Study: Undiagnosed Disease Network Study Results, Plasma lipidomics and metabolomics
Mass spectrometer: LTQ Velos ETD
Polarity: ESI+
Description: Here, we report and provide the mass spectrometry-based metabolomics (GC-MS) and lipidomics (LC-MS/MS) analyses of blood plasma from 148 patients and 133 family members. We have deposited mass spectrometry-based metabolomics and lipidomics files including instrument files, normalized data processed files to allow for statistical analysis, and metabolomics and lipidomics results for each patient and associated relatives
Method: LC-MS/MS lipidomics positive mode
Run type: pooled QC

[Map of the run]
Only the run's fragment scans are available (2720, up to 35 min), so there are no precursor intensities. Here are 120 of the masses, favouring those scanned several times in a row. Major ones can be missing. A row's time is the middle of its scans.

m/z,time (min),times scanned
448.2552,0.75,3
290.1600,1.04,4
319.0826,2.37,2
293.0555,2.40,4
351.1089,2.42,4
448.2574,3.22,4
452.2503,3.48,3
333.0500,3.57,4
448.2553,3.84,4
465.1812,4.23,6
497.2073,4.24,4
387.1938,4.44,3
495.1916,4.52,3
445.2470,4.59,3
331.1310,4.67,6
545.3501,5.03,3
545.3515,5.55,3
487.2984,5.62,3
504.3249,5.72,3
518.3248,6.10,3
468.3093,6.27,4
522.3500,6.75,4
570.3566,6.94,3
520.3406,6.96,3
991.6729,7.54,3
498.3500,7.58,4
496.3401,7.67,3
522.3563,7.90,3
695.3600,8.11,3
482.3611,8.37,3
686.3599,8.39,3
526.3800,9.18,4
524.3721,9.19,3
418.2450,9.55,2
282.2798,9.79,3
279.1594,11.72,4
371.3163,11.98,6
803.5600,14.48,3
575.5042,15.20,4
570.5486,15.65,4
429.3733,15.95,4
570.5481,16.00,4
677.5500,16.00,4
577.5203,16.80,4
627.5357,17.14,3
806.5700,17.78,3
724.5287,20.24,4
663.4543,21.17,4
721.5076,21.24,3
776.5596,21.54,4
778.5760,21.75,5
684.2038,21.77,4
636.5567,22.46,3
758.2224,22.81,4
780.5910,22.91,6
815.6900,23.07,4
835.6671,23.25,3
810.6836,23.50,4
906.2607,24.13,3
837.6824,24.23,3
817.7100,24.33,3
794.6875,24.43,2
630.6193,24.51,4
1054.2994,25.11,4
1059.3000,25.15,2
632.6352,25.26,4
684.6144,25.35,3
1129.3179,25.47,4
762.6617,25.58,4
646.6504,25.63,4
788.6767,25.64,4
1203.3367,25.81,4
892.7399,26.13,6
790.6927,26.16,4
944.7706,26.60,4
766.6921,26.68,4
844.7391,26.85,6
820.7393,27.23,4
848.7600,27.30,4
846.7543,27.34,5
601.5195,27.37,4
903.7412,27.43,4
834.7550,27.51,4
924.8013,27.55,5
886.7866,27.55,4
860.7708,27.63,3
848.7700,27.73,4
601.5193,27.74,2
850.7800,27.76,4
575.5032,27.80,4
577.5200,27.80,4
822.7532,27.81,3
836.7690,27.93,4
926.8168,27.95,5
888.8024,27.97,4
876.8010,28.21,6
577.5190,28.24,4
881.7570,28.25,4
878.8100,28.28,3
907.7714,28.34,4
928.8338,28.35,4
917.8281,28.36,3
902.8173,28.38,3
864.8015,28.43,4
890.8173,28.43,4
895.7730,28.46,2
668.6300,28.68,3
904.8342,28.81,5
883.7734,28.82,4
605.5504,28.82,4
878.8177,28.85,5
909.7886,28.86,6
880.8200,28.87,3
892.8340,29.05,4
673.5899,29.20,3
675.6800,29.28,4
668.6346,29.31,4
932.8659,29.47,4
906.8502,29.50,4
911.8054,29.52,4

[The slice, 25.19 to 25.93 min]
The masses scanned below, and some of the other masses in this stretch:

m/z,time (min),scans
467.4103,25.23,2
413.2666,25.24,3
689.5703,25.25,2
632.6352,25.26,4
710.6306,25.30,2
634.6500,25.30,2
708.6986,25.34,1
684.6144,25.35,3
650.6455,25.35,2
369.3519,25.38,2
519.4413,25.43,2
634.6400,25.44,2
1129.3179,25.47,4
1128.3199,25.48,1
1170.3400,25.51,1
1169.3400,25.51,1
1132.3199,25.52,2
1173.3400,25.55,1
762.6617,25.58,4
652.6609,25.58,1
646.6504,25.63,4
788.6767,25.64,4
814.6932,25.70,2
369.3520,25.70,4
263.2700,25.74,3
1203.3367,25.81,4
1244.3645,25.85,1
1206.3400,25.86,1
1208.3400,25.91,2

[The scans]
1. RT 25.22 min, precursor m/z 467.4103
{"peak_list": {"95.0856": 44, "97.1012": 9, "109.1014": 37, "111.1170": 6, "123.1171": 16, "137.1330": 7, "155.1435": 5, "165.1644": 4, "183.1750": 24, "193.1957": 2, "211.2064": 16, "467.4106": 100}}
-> Fragments: 211.2064 C14H27O+, 183.1750 C12H23O+, 123.1171 C9H15+, 109.1014 C8H13+, 97.1012 C7H13+, 95.0856 C7H11+. Tentative composition C29H55O4+. Confidence 0.66. Likely class: Glycerolipids.

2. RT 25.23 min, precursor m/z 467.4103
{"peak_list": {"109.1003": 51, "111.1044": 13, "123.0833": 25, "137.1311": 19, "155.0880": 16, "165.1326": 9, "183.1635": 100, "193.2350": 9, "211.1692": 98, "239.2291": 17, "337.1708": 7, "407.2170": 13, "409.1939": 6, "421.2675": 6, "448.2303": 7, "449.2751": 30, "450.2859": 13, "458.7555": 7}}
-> Tentative composition C29H55O4+.

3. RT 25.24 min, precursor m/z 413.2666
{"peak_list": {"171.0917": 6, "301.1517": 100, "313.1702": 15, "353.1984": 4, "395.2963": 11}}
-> Tentative composition C24H38NaO4+. A better scan would help confirm this.

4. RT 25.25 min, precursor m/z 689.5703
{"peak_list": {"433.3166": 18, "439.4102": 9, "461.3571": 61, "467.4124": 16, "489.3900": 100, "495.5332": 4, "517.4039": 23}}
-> Peaks explained: 489.3900 C29H54NaO4+, 467.4124 C29H55O4+. C41H78NaO6+; most likely C41H78O6 as [M+Na]+. No structure assigned. Confidence 0.73.
Chance of each structure for C41H78O6 [M+Na]+:
CCCCCCCCCCCC(=O)OCC(C)(COC(=O)CCCCCCCCCCC)COC(=O)CCCCCCCCCCC (0.10)
something else (0.90)

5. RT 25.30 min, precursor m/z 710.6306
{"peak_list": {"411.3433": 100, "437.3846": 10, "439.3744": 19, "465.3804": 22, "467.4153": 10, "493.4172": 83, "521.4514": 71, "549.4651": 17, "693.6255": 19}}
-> The ion is C43H84NO6+. A better scan would help confirm this.

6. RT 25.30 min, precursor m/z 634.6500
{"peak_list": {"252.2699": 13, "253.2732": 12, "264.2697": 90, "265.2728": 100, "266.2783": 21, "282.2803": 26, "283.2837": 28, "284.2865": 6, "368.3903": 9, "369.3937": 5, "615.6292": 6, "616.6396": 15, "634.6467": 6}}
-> Fragments: 616.6396 C42H82NO+, 282.2803 C18H36NO+, 264.2697 C18H34N+. Tentative composition C42H84NO2+. Some main peaks are unassigned, so the spectrum may be mixed.

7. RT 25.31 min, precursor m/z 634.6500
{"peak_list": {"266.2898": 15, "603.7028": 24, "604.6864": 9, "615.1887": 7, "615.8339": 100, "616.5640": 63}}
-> The ion is C42H84NO2+. A better scan would help confirm this. Some main peaks are unassigned, so the spectrum may be mixed.

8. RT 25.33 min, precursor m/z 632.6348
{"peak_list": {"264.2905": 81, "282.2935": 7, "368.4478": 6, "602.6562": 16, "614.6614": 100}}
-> Tentative composition C42H82NO2+. A better scan would help confirm this. Some main peaks are unassigned, so the spectrum may be mixed.

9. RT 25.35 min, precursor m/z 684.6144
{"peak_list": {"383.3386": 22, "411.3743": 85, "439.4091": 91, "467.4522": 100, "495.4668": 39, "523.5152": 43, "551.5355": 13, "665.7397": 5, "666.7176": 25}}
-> The ion is C41H82NO6+. A better scan would help confirm this.

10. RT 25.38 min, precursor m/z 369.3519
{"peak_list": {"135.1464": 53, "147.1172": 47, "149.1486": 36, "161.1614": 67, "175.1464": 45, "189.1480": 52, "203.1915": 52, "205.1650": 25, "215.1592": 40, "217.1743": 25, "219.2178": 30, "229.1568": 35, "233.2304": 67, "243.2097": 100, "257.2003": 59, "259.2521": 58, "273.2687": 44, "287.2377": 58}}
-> Tentative composition C27H45+. A better scan would help confirm this. Some main peaks are unassigned, so the spectrum may be mixed.

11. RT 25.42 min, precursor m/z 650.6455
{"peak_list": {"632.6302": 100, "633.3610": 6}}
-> The ion is C42H84NO3+.

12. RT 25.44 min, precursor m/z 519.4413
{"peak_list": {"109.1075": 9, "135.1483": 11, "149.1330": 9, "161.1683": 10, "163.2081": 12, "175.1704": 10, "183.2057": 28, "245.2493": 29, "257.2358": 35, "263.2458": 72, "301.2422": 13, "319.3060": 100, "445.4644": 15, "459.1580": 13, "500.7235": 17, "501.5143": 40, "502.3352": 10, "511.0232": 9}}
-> Tentative composition C33H59O4+. A better scan would help confirm this. Some main peaks are unassigned, so the spectrum may be mixed.

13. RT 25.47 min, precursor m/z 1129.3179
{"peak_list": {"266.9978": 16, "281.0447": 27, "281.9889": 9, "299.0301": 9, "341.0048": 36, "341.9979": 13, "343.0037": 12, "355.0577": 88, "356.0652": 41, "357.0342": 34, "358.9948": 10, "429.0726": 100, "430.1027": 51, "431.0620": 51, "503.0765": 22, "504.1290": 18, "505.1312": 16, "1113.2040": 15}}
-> Likely siloxane background ion. A better scan would help confirm this. Confidence 0.93.

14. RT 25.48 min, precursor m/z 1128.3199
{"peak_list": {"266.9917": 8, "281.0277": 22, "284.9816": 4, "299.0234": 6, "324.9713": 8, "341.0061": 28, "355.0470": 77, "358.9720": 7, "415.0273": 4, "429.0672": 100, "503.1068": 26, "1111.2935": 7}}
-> Likely siloxane background ion. A better scan would help confirm this. Confidence 0.93.

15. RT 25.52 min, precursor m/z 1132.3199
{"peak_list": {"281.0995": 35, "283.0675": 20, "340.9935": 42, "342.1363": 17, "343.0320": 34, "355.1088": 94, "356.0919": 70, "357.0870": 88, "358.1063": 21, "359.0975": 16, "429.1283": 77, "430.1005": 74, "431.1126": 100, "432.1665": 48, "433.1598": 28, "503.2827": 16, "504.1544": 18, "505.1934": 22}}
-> Likely siloxane background ion. A better scan would help confirm this. Confidence 0.93.

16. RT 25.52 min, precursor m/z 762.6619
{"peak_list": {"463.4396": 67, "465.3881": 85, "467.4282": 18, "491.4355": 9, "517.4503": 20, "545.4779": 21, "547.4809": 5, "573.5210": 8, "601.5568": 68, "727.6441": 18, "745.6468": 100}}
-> Peaks explained: 601.5568 C40H73O3+, 545.4779 C32H65O6+. Tentative composition C47H88NO6+.

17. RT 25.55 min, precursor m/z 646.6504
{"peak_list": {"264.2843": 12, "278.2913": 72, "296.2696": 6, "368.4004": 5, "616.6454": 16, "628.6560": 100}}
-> Tentative composition C43H84NO2+. A better scan would help confirm this. Some main peaks are unassigned, so the spectrum may be mixed.

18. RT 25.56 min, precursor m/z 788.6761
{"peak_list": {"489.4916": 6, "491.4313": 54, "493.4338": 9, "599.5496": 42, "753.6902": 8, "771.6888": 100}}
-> Tentative composition C49H90NO6+. A better scan would help confirm this. Some main peaks are unassigned, so the spectrum may be mixed.

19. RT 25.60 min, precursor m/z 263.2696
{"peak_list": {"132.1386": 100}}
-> Tentative composition C14H35N2O2+. Confidence 0.74.

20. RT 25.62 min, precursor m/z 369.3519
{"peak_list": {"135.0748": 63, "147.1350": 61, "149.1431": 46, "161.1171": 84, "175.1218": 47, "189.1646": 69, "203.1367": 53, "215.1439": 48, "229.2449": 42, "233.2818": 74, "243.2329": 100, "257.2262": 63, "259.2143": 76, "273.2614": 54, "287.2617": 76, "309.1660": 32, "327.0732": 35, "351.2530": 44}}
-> The ion is C27H45+. A better scan would help confirm this.

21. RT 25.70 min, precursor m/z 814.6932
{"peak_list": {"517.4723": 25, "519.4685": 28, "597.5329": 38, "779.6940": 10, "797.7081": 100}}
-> The ion is C51H92NO6+. A better scan would help confirm this. Some main peaks are unassigned, so the spectrum may be mixed.

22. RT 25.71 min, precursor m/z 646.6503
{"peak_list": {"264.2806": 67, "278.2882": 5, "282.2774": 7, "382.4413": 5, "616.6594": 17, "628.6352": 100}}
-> Tentative composition C43H84NO2+. A better scan would help confirm this.

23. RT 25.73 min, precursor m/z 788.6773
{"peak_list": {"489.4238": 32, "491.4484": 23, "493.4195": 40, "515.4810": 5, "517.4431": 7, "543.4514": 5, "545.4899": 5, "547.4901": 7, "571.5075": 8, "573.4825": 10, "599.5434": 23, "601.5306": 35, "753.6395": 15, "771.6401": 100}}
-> Peaks explained: 753.6395 C49H85O5+, 599.5434 C40H71O3+, 571.5075 C38H67O3+, 515.4810 C35H63O2+, 491.4484 C32H59O3+. The ion is C49H90NO6+.

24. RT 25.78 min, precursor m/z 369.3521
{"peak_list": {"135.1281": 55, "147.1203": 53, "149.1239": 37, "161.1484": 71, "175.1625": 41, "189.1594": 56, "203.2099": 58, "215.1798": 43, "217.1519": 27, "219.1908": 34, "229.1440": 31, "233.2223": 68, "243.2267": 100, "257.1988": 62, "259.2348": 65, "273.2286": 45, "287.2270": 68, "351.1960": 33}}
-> Tentative composition C27H45+. A better scan would help confirm this. Some main peaks are unassigned, so the spectrum may be mixed.

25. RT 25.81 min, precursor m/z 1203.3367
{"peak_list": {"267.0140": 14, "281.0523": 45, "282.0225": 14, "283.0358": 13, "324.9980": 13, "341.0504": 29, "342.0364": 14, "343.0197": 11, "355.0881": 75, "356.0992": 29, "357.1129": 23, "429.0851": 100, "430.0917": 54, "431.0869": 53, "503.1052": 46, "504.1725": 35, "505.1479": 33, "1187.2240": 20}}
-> Likely siloxane background ion. A better scan would help confirm this. Confidence 0.93.

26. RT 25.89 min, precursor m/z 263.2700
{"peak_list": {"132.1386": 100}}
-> Tentative composition C14H35N2O2+. Confidence 0.74.

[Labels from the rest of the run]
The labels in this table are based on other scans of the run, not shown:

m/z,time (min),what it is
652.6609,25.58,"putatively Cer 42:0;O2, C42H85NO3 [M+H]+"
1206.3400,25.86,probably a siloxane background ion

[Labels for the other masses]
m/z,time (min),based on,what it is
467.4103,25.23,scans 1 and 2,tentatively C29H55O4+
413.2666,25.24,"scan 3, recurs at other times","tentatively C24H38NaO4+ (perhaps background, or a peak's tail)"
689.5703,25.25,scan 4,probably C41H78O6 [M+Na]+
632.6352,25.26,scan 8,tentatively C42H82NO2+ (the spectrum may be mixed)
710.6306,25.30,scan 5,probably C43H84NO6+
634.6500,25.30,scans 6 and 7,tentatively C42H84NO2+ (the spectrum may be mixed)
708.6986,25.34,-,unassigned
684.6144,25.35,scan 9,probably C41H82NO6+
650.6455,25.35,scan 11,probably C42H84NO3+
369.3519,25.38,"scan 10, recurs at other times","tentatively C27H45+ (the spectrum may be mixed) (perhaps background, or a peak's tail)"
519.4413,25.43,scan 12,tentatively C33H59O4+ (the spectrum may be mixed)
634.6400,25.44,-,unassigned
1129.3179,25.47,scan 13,probably a siloxane background ion
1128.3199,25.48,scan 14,probably a siloxane background ion
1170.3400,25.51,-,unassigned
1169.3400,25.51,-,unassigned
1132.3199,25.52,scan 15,probably a siloxane background ion
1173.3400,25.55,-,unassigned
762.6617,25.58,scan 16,tentatively C47H88NO6+
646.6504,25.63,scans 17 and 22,tentatively C43H84NO2+ (the spectrum may be mixed)
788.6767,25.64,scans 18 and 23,tentatively C49H90NO6+ (the spectrum may be mixed)
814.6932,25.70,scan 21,probably C51H92NO6+ (the spectrum may be mixed)
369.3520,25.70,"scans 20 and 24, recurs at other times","probably C27H45+ (perhaps background, or a peak's tail)"
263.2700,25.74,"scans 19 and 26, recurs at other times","tentatively C14H35N2O2+ (perhaps background, or a peak's tail)"
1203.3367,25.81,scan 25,probably a siloxane background ion
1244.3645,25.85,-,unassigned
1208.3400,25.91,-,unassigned